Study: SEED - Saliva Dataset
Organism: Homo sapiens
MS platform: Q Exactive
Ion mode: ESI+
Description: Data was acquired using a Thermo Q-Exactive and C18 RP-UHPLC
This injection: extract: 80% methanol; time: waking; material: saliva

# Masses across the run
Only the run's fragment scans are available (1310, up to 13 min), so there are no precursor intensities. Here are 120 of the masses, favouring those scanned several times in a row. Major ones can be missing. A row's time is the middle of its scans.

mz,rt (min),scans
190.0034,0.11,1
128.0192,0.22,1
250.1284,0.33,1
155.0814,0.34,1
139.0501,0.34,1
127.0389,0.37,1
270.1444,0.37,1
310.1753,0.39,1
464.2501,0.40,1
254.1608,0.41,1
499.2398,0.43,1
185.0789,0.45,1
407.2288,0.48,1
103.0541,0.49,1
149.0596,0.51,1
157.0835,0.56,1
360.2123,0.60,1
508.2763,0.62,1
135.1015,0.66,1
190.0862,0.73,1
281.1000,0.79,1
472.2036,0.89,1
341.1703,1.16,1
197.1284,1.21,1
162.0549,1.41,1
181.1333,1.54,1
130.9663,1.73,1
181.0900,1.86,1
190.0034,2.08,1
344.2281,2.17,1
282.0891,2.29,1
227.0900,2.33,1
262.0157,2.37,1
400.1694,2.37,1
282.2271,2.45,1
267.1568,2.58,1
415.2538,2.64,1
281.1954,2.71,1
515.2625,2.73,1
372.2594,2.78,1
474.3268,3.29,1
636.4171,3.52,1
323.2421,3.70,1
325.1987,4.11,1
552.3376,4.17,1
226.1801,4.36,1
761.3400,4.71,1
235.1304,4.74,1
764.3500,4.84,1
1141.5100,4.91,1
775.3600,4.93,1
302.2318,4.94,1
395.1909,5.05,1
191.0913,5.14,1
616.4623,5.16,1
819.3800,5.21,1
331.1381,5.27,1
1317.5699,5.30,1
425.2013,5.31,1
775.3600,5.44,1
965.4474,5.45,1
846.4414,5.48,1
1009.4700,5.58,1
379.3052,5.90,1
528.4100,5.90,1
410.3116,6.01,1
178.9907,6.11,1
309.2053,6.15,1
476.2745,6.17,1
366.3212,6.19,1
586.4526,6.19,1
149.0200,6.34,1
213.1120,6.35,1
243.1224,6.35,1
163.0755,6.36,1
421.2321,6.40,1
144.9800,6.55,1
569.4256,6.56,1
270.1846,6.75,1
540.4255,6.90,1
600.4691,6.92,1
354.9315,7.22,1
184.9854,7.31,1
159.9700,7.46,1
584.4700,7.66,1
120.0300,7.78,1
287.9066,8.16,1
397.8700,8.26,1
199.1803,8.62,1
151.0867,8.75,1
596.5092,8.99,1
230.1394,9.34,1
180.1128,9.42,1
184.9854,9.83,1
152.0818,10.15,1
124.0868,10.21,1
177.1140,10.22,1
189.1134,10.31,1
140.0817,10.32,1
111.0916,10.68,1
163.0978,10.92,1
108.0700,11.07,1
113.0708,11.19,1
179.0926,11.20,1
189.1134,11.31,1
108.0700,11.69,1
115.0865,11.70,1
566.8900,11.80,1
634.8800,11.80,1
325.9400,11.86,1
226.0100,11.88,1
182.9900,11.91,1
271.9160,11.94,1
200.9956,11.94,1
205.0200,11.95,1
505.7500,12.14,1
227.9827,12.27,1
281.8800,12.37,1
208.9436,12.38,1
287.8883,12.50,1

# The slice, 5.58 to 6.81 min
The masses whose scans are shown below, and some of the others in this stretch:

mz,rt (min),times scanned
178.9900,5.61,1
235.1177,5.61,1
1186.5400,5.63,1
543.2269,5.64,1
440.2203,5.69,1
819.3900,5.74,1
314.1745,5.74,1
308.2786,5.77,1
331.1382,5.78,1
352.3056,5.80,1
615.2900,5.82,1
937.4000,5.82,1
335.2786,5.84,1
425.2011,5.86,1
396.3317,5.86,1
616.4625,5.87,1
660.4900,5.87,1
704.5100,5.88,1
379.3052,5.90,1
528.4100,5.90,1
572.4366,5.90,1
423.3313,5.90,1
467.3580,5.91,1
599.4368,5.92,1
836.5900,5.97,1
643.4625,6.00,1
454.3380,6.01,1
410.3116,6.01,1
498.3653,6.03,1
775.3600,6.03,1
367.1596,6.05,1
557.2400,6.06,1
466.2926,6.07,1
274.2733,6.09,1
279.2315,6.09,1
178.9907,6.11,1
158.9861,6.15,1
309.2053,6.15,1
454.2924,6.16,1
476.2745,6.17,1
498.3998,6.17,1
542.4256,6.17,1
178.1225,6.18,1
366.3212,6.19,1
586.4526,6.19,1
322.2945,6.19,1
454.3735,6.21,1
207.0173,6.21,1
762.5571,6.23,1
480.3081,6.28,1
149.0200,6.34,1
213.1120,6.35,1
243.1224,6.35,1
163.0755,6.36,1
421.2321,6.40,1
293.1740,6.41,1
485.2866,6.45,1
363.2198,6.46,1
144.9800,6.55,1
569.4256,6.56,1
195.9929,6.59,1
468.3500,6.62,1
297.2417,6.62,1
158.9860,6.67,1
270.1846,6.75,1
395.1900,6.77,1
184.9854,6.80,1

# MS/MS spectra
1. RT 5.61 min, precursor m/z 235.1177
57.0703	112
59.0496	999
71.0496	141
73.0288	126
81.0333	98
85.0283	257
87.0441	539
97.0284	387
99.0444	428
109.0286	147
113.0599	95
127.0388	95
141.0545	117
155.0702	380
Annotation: Ion formula C10H19O6+; adduct and structure open. Confidence 0.99.
Peak formulas, by exact mass: m/z 155.0702 C8H11O3+; m/z 141.0545 C7H9O3+; m/z 127.0388 C6H7O3+; m/z 113.0599 C6H9O2+; m/z 109.0286 C6H5O2+; m/z 99.0444 C5H7O2+; m/z 97.0284 C5H5O2+; m/z 87.0441 C4H7O2+; m/z 85.0283 C4H5O2+; m/z 81.0333 C5H5O+; m/z 73.0288 C3H5O2+; m/z 71.0496 C4H7O+; m/z 59.0496 C3H7O+; m/z 57.0703 C4H9+

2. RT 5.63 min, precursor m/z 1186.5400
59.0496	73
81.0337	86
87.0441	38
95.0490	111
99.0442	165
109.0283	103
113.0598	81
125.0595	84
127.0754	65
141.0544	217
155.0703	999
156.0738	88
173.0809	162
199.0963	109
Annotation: Low-mass fragments fit 155.0703 C8H11O3+, 141.0544 C7H9O3+, 127.0754 C7H11O2+, 125.0595 C7H9O2+, 113.0598 C6H9O2+, 109.0283 C6H5O2+, 99.0442 C5H7O2+, 95.0490 C6H7O+, 81.0337 C5H5O+, 59.0496 C3H7O+. No confident formula. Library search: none.

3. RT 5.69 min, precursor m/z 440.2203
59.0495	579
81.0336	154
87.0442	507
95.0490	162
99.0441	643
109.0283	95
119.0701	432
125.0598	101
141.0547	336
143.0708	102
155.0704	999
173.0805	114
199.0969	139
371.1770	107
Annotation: Ion formula probably C19H35O11+. The selected precursor is its M+1 isotope peak. Confidence 0.64.

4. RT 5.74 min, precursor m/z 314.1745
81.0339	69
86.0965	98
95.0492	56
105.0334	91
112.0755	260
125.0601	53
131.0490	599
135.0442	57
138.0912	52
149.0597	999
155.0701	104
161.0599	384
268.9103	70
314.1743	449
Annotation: Ion formula C19H24NO3+; adduct and structure open. Confidence 0.99. Likely class: Benzodioxoles.
Peak formulas, by exact mass: m/z 314.1743 C19H24NO3+ precursor; m/z 161.0599 C10H9O2+; m/z 155.0701 C8H11O3+; m/z 149.0597 C9H9O2+; m/z 138.0912 C8H12NO+; m/z 135.0442 C8H7O2+; m/z 131.0490 C9H7O+; m/z 125.0601 C7H9O2+; m/z 112.0755 C6H10NO+; m/z 105.0334 C7H5O+; m/z 95.0492 C6H7O+; m/z 86.0965 C5H12N+; m/z 81.0339 C5H5O+

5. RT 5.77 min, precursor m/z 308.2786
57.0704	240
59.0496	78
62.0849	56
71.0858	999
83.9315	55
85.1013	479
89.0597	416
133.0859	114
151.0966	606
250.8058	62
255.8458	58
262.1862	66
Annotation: Likely formula C16H34O4 ([M+NH4]+, ion C16H38NO4+). Confidence 0.93. Likely class: Organooxygen compounds.
Peak formulas, by exact mass: m/z 151.0966 C6H15O4+; m/z 85.1013 C6H13+; m/z 71.0858 C5H11+; m/z 59.0496 C3H7O+; m/z 57.0704 C4H9+
Candidates for C16H34O4 [M+NH4]+, with the chance of each: 2-[2-(2-decoxyethoxy)ethoxy]ethanol, CCCCCCCCCCOCCOCCOCCO: 0.49; 2-[2-[2-(8-methylnonoxy)ethoxy]ethoxy]ethanol, CC(C)CCCCCCCOCCOCCOCCO: 0.14; 2-[2-[2-(3-methylnonoxy)ethoxy]ethoxy]ethanol, CCCCCCC(C)CCOCCOCCOCCO: 0.06; 2-[2-[2-(7-methylnonoxy)ethoxy]ethoxy]ethanol, CCC(C)CCCCCCOCCOCCOCCO: 0.04; none of these: 0.27

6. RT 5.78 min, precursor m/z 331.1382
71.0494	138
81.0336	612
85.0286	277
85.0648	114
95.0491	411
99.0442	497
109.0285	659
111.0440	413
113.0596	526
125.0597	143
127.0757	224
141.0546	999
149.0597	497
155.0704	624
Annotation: Ion formula probably C15H23O8+. Confidence 0.59.
Peak formulas, by exact mass: m/z 155.0704 C8H11O3+; m/z 149.0597 C9H9O2+; m/z 141.0546 C7H9O3+; m/z 127.0757 C7H11O2+; m/z 125.0597 C7H9O2+; m/z 113.0596 C6H9O2+; m/z 111.0440 C6H7O2+; m/z 109.0285 C6H5O2+; m/z 99.0442 C5H7O2+; m/z 95.0491 C6H7O+; m/z 85.0648 C5H9O+; m/z 85.0286 C4H5O2+; m/z 81.0336 C5H5O+; m/z 71.0494 C4H7O+

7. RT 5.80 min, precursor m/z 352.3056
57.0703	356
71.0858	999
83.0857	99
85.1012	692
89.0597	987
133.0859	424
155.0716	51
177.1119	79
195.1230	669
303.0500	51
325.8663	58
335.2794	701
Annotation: [M+NH4]+ of C18H38O5; a weak lead is 2-[2-[2-(2-decoxyethoxy)ethoxy]ethoxy]ethanol, CCCCCCCCCCOCCOCCOCCOCCO or something close to it. Confidence 0.57. Likely class: Organooxygen compounds.
Peak formulas, by exact mass: m/z 335.2794 C18H39O5+; m/z 195.1230 C8H19O5+; m/z 85.1012 C6H13+; m/z 83.0857 C6H11+; m/z 71.0858 C5H11+; m/z 57.0703 C4H9+

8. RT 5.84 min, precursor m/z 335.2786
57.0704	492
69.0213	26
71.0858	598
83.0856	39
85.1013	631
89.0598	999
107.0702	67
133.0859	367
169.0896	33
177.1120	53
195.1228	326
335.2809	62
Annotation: Appears at about the same time as scan 7, and the two masses fit one molecule, C18H38O5, as [M+NH4]+ there and [M+H]+ here. The ion is then C18H39O5+.
Peak formulas, by exact mass: m/z 335.2809 C18H39O5+ precursor; m/z 195.1228 C8H19O5+; m/z 107.0702 C4H11O3+; m/z 85.1013 C6H13+; m/z 71.0858 C5H11+; m/z 57.0704 C4H9+

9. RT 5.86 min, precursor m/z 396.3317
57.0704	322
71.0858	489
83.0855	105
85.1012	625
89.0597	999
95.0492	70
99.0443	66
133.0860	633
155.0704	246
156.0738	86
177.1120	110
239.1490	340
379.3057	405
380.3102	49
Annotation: [M+NH4]+ of C20H42O6; a weak lead is 2-[2-[2-[2-(2-decoxyethoxy)ethoxy]ethoxy]ethoxy]ethanol, CCCCCCCCCCOCCOCCOCCOCCOCCO or something close to it. Confidence 0.52. Likely class: Organooxygen compounds.
Peak formulas, by exact mass: m/z 379.3057 C20H43O6+; m/z 239.1490 C10H23O6+; m/z 177.1120 C8H17O4+; m/z 155.0704 C8H11O3+; m/z 133.0860 C6H13O3+; m/z 99.0443 C5H7O2+; m/z 95.0492 C6H7O+; m/z 89.0597 C4H9O2+; m/z 85.1012 C6H13+; m/z 83.0855 C6H11+; m/z 71.0858 C5H11+; m/z 57.0704 C4H9+

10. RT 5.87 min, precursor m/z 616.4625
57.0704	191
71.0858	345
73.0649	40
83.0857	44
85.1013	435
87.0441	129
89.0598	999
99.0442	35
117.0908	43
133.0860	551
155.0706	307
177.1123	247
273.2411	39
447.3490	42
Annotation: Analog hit: Polidocanol | CCCCCCCCCCCCOCCOCCOCCOCCOCCOCCOCCOCCOCCO | [M+NH4]+ | delta +15.9949 | +O. Likely C30H62O11, observed as [M+NH4]+. Suggests an extra oxygen (hydroxylated or oxidized form). The formula is firmer than the structure.
Peak formulas, by exact mass: m/z 177.1123 C8H17O4+; m/z 133.0860 C6H13O3+; m/z 117.0908 C6H13O2+; m/z 89.0598 C4H9O2+; m/z 87.0441 C4H7O2+; m/z 85.1013 C6H13+; m/z 83.0857 C6H11+; m/z 73.0649 C4H9O+; m/z 71.0858 C5H11+; m/z 57.0704 C4H9+

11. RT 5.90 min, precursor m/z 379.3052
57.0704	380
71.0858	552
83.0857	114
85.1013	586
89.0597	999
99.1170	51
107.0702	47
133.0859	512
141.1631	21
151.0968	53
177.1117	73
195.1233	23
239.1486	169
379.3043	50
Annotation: Elutes with scan 9, and together they fit one molecule, C20H42O6, as [M+NH4]+ there and [M+H]+ here. The ion is then C20H43O6+.
Peak formulas, by exact mass: m/z 379.3043 C20H43O6+ precursor; m/z 239.1486 C10H23O6+; m/z 177.1117 C8H17O4+; m/z 151.0968 C6H15O4+; m/z 133.0859 C6H13O3+; m/z 107.0702 C4H11O3+; m/z 99.1170 C7H15+; m/z 89.0597 C4H9O2+; m/z 85.1013 C6H13+; m/z 83.0857 C6H11+; m/z 71.0858 C5H11+; m/z 57.0704 C4H9+

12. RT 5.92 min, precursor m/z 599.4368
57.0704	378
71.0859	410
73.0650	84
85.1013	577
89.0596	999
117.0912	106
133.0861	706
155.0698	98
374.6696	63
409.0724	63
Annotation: Comes out with scan 10, and the two masses fit one molecule, C30H62O11, as [M+NH4]+ there and [M+H]+ here. [M+H]+ of C30H62O11; a weak lead is CCCCCCCCCCOCCOCCOCCOCCOCCOCCOCCOCCOCCOCCO or something close to it. Confidence 0.59. Likely class: Organooxygen compounds.
Peak formulas, by exact mass: m/z 155.0698 C8H11O3+; m/z 133.0861 C6H13O3+; m/z 117.0912 C6H13O2+; m/z 89.0596 C4H9O2+; m/z 85.1013 C6H13+; m/z 73.0650 C4H9O+; m/z 71.0859 C5H11+; m/z 57.0704 C4H9+

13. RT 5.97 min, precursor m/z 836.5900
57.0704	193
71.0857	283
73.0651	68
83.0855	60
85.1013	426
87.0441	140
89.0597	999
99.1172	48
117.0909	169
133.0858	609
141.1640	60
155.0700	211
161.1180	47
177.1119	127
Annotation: Likely formula C40H82O16 ([M+NH4]+, ion C40H86NO16+). Confidence 0.91. Likely class: Organooxygen compounds.
Peak formulas, by exact mass: m/z 177.1119 C8H17O4+; m/z 161.1180 C8H17O3+; m/z 155.0700 C8H11O3+; m/z 141.1640 C10H21+; m/z 133.0858 C6H13O3+; m/z 117.0909 C6H13O2+; m/z 99.1172 C7H15+; m/z 89.0597 C4H9O2+; m/z 87.0441 C4H7O2+; m/z 85.1013 C6H13+; m/z 83.0855 C6H11+; m/z 73.0651 C4H9O+; m/z 71.0857 C5H11+; m/z 57.0704 C4H9+
Candidates for C40H82O16 [M+NH4]+, with the chance of each: CCCCCCCCCCOCCOCCOCCOCCOCCOCCOCCOCCOCCOCCOCCOCCOCCOCCOCCO: 0.48; none of these: 0.52

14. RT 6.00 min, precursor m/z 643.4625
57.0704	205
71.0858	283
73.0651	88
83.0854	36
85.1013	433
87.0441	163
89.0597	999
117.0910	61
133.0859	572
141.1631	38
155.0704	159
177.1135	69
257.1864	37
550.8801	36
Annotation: Likely formula C32H66O12 ([M+H]+, ion C32H67O12+). Confidence 0.97. Likely class: Organooxygen compounds.
Peak formulas, by exact mass: m/z 155.0704 C8H11O3+; m/z 133.0859 C6H13O3+; m/z 117.0910 C6H13O2+; m/z 89.0597 C4H9O2+; m/z 87.0441 C4H7O2+; m/z 85.1013 C6H13+; m/z 73.0651 C4H9O+; m/z 71.0858 C5H11+; m/z 57.0704 C4H9+
Candidates for C32H66O12 [M+H]+, with the chance of each: CCCCCCCCCCOCCOCCOCCOCCOCCOCCOCCOCCOCCOCCOCCO: 0.49; none of these: 0.51

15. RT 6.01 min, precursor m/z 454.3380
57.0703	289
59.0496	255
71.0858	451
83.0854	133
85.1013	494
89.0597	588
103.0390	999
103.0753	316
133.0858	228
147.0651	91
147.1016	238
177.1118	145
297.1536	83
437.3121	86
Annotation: Likely formula C22H44O8 ([M+NH4]+, ion C22H48NO8+). Confidence 0.99. Likely class: Carboxylic acids and derivatives.
Peak formulas, by exact mass: m/z 437.3121 C22H45O8+; m/z 297.1536 C12H25O8+; m/z 177.1118 C8H17O4+; m/z 147.1016 C7H15O3+; m/z 147.0651 C6H11O4+; m/z 133.0858 C6H13O3+; m/z 103.0753 C5H11O2+; m/z 103.0390 C4H7O3+; m/z 89.0597 C4H9O2+; m/z 85.1013 C6H13+; m/z 83.0854 C6H11+; m/z 71.0858 C5H11+; m/z 59.0496 C3H7O+; m/z 57.0703 C4H9+
Candidates for C22H44O8 [M+NH4]+, with the chance of each: CCCCCCCCCCOCCOCCOCCOCCOCCOCC(=O)O: 0.24; none of these: 0.76

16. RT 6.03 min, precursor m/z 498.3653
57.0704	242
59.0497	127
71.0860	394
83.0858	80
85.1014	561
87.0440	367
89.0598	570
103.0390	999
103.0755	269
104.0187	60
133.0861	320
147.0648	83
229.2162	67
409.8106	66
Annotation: [M+NH4]+ of C24H48O9; a weak lead is CCCCCCCCCCOCCOCCOCCOCCOCCOCCOCC(=O)O or something close to it. Confidence 0.60. Likely class: Carboxylic acids and derivatives.
Peak formulas, by exact mass: m/z 229.2162 C14H29O2+; m/z 147.0648 C6H11O4+; m/z 133.0861 C6H13O3+; m/z 103.0755 C5H11O2+; m/z 103.0390 C4H7O3+; m/z 89.0598 C4H9O2+; m/z 87.0440 C4H7O2+; m/z 85.1014 C6H13+; m/z 83.0858 C6H11+; m/z 71.0860 C5H11+; m/z 59.0497 C3H7O+; m/z 57.0704 C4H9+

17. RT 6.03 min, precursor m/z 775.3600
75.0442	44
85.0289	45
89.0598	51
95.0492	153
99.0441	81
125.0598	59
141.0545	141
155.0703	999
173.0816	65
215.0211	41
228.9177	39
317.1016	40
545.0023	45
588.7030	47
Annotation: Low-mass fragments fit 155.0703 C8H11O3+, 141.0545 C7H9O3+, 125.0598 C7H9O2+, 99.0441 C5H7O2+, 95.0492 C6H7O+, 89.0598 C4H9O2+. No confident formula. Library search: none.

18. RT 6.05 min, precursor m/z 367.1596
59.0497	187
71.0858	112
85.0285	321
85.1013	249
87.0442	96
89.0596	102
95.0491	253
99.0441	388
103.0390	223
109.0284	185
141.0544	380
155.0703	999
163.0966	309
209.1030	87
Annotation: Ion formula probably C15H27O10+. Confidence 0.88.
Peak formulas, by exact mass: m/z 163.0966 C7H15O4+; m/z 155.0703 C8H11O3+; m/z 141.0544 C7H9O3+; m/z 109.0284 C6H5O2+; m/z 103.0390 C4H7O3+; m/z 99.0441 C5H7O2+; m/z 95.0491 C6H7O+; m/z 89.0596 C4H9O2+; m/z 87.0442 C4H7O2+; m/z 85.1013 C6H13+; m/z 85.0285 C4H5O2+; m/z 71.0858 C5H11+; m/z 59.0497 C3H7O+

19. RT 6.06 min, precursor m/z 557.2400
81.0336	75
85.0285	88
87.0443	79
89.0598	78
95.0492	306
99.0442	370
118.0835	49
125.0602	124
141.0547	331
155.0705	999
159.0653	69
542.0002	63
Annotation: Low-mass fragments fit 159.0653 C7H11O4+, 155.0705 C8H11O3+, 141.0547 C7H9O3+, 125.0602 C7H9O2+, 99.0442 C5H7O2+, 95.0492 C6H7O+, 89.0598 C4H9O2+, 87.0443 C4H7O2+, 85.0285 C4H5O2+, 81.0336 C5H5O+. Formula candidates: C30H37O10+ 0.22. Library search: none.

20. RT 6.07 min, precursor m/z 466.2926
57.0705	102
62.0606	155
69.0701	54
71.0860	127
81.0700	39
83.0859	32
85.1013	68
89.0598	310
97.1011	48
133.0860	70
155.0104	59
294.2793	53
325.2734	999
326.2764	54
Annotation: [M+H]+ of LPE 17:1, C22H44NO7P (rule-based lipid annotation). The chain is known only by its carbons and double bonds.
Peak formulas, by exact mass: m/z 325.2734 C20H37O3+; m/z 294.2793 C19H36NO+; m/z 155.0104 C3H8O5P+; m/z 133.0860 C6H13O3+; m/z 97.1011 C7H13+; m/z 89.0598 C4H9O2+; m/z 85.1013 C6H13+; m/z 71.0860 C5H11+; m/z 69.0701 C5H9+; m/z 62.0606 C2H8NO+; m/z 57.0705 C4H9+

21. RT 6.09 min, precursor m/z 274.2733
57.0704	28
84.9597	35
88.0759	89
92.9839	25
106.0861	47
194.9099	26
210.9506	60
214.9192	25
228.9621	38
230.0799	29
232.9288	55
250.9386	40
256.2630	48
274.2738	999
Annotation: Ion formula probably C16H36NO2+.

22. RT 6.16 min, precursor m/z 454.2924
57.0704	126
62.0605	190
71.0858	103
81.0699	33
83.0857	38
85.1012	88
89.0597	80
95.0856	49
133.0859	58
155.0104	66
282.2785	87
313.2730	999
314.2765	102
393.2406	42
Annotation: LPE 16:0, C21H44NO7P, [M+H]+; lysophosphatidylethanolamine by its class-specific fragments. The spectrum gives chain length, not branching or attachment site.
Peak formulas, by exact mass: m/z 393.2406 C19H38O6P+; m/z 313.2730 C19H37O3+; m/z 282.2785 C18H36NO+; m/z 155.0104 C3H8O5P+; m/z 133.0859 C6H13O3+; m/z 95.0856 C7H11+; m/z 89.0597 C4H9O2+; m/z 85.1012 C6H13+; m/z 71.0858 C5H11+; m/z 62.0605 C2H8NO+; m/z 57.0704 C4H9+

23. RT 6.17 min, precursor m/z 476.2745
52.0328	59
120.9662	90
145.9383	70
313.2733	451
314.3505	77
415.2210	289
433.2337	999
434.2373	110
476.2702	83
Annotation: Elutes with scan 22, and the two masses fit one molecule, C21H44NO7P, as [M+H]+ there and [M+Na]+ here. Tentatively the lipid LPE 16:0 (C21H44NO7P, [M+Na]+). Confidence 0.60.
Peak formulas, by exact mass: m/z 476.2702 C21H44NNaO7P+ precursor; m/z 433.2337 C19H39NaO7P+; m/z 415.2210 C19H37NaO6P+; m/z 313.2733 C19H37O3+

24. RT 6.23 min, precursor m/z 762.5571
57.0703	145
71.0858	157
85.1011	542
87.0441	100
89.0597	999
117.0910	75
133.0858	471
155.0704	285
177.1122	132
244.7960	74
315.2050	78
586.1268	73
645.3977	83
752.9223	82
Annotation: Likely formula C37H76O14 ([M+NH4]+, ion C37H80NO14+). Confidence 0.85. Likely class: Organooxygen compounds.
Peak formulas, by exact mass: m/z 177.1122 C8H17O4+; m/z 155.0704 C8H11O3+; m/z 133.0858 C6H13O3+; m/z 117.0910 C6H13O2+; m/z 89.0597 C4H9O2+; m/z 87.0441 C4H7O2+; m/z 85.1011 C6H13+; m/z 71.0858 C5H11+; m/z 57.0703 C4H9+
Candidates for C37H76O14 [M+NH4]+, with the chance of each: CCCCCCCCCCCOCCOCCOCCOCCOCCOCCOCCOCCOCCOCCOCCOCCOCCO: 0.48; none of these: 0.52

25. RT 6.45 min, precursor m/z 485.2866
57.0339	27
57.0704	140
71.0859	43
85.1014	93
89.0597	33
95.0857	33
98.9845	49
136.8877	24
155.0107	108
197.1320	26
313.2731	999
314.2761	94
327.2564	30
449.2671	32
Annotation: Tentatively the lipid LPG 16:0 (C22H45O9P, [M+H]+). Confidence 0.65.
Peak formulas, by exact mass: m/z 313.2731 C19H37O3+; m/z 155.0107 C3H8O5P+; m/z 98.9845 H4O4P+; m/z 85.1014 C6H13+; m/z 71.0859 C5H11+; m/z 57.0704 C4H9+

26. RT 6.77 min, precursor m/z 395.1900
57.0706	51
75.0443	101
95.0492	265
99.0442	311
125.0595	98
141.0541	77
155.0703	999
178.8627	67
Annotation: Likely formula C17H30O10 ([M+H]+, ion C17H31O10+). Confidence 0.77.
Peak formulas, by exact mass: m/z 155.0703 C8H11O3+; m/z 141.0541 C7H9O3+; m/z 125.0595 C7H9O2+; m/z 99.0442 C5H7O2+; m/z 95.0492 C6H7O+; m/z 75.0443 C3H7O2+; m/z 57.0706 C4H9+
Candidates for C17H30O10 [M+H]+, with the chance of each: COCC1OC(OC2C3COC(O3)C(OC)C2OC)C(OC)C(OC)C1O (in silico): 0.10; COCC1OC(OC2C3COC(O3)C(O)C2OC)C(OC)C(OC)C1OC (in silico): 0.03; COCC1OC(OC2C=C(OC)C(O)OC2CO)C(OC)C(OC)C1OC: 0.03; COCC1OC(OC2C3COC(O3)C(OC)C2OC)C(O)C(OC)C1OC (in silico): 0.03; none of these: 0.81

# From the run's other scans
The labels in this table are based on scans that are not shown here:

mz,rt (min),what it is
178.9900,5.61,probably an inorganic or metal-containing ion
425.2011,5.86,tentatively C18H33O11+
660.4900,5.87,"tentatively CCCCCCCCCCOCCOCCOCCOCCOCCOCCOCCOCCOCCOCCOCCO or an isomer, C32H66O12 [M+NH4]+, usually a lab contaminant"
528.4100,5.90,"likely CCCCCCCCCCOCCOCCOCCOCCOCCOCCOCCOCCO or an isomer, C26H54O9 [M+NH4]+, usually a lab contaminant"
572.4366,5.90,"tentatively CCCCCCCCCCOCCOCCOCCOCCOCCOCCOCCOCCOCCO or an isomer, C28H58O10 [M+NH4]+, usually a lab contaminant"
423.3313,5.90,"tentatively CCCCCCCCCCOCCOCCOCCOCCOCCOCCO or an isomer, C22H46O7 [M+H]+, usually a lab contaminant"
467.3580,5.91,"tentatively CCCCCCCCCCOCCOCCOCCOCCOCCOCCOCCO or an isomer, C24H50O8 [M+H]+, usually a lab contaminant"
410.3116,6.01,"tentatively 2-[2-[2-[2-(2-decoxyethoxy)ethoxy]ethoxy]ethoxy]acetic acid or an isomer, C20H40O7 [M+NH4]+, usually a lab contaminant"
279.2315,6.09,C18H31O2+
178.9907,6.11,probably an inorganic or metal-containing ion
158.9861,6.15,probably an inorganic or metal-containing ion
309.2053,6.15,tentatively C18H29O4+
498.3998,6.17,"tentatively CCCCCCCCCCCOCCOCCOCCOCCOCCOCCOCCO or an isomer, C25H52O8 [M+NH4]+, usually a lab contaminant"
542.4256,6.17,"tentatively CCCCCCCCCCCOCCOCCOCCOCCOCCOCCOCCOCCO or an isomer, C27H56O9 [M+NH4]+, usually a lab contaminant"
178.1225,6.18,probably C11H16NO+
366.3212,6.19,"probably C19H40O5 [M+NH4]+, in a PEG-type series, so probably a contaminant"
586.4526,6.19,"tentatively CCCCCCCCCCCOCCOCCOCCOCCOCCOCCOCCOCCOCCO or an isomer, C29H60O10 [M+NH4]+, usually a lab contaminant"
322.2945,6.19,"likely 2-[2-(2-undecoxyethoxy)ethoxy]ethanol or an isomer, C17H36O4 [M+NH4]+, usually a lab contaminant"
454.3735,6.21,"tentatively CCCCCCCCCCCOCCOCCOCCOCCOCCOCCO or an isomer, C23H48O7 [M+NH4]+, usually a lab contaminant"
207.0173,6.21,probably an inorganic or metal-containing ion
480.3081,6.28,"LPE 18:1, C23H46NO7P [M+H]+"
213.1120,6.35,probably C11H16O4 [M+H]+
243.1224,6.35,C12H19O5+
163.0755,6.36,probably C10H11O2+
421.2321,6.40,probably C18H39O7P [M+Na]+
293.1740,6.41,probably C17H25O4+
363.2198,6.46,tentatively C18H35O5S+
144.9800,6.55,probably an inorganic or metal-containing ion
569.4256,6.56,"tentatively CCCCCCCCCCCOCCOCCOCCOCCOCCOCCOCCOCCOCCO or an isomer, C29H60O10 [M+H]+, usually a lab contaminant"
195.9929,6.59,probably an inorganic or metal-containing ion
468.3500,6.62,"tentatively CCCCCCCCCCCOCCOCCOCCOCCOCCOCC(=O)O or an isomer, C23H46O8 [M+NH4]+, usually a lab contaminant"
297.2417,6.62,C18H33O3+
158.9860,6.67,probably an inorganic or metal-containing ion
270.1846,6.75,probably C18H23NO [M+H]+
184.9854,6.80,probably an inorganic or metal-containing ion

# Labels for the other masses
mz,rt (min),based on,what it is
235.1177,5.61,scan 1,C10H19O6+
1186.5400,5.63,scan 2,unassigned
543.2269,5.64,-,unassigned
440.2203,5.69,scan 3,perhaps an isotope peak of C19H35O11+
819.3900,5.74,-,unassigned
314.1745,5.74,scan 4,C19H24NO3+
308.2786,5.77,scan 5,probably C16H34O4 [M+NH4]+
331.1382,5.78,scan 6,tentatively C15H23O8+
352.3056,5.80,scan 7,"tentatively 2-[2-[2-(2-decoxyethoxy)ethoxy]ethoxy]ethanol or an isomer, C18H38O5 [M+NH4]+, usually a lab contaminant"
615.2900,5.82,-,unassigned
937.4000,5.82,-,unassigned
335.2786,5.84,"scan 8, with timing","probably [M+H]+ of the molecule that gives 352.3056 (C18H38O5), usually a lab contaminant"
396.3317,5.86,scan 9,"tentatively 2-[2-[2-[2-(2-decoxyethoxy)ethoxy]ethoxy]ethoxy]ethanol or an isomer, C20H42O6 [M+NH4]+, usually a lab contaminant"
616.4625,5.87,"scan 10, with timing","probably [M+NH4]+ of the molecule that gives 599.4368 (tentatively CCCCCCCCCCOCCOCCOCCOCCOCCOCCOCCOCCOCCOCCO or an isomer), usually a lab contaminant"
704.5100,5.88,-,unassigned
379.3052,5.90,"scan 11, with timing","probably [M+H]+ of the molecule that gives 396.3317 (C20H42O6), usually a lab contaminant"
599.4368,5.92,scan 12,"tentatively CCCCCCCCCCOCCOCCOCCOCCOCCOCCOCCOCCOCCOCCO or an isomer, C30H62O11 [M+H]+, usually a lab contaminant"
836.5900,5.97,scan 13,probably C40H82O16 [M+NH4]+
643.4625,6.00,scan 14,"probably C32H66O12 [M+H]+, in a PEG-type series, so probably a contaminant"
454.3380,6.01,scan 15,probably C22H44O8 [M+NH4]+
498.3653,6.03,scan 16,"tentatively CCCCCCCCCCOCCOCCOCCOCCOCCOCCOCC(=O)O or an isomer, C24H48O9 [M+NH4]+, usually a lab contaminant"
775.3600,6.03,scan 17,unassigned
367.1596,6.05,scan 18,tentatively C15H27O10+
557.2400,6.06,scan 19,unassigned
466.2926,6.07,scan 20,"LPE 17:1, C22H44NO7P [M+H]+"
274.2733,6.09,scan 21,tentatively C16H36NO2+
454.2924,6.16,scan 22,"LPE 16:0, C21H44NO7P [M+H]+"
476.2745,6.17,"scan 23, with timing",probably [M+Na]+ of the molecule that gives 454.2924 (LPE 16:0)
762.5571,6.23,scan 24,probably C37H76O14 [M+NH4]+
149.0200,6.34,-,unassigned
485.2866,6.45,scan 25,"tentatively LPG 16:0, C22H45O9P [M+H]+"
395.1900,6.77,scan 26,probably C17H30O10 [M+H]+

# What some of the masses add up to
- At 5.80 min, 2 masses probably come from one molecule, tentatively 2-[2-[2-(2-decoxyethoxy)ethoxy]ethoxy]ethanol or an isomer (C18H38O5), usually a lab contaminant: 352.3056 [M+NH4]+ and 335.2786 [M+H]+.
- At 5.86 min, 2 masses probably come from one molecule, tentatively 2-[2-[2-[2-(2-decoxyethoxy)ethoxy]ethoxy]ethoxy]ethanol or an isomer (C20H42O6), usually a lab contaminant: 396.3317 [M+NH4]+ and 379.3052 [M+H]+.
- At 5.92 min, 2 masses probably come from one molecule, tentatively CCCCCCCCCCOCCOCCOCCOCCOCCOCCOCCOCCOCCOCCO or an isomer (C30H62O11), usually a lab contaminant: 599.4368 [M+H]+ and 616.4625 [M+NH4]+.
- At 6.16 min, 2 masses probably come from one molecule, LPE 16:0 (C21H44NO7P): 454.2924 [M+H]+ and 476.2745 [M+Na]+.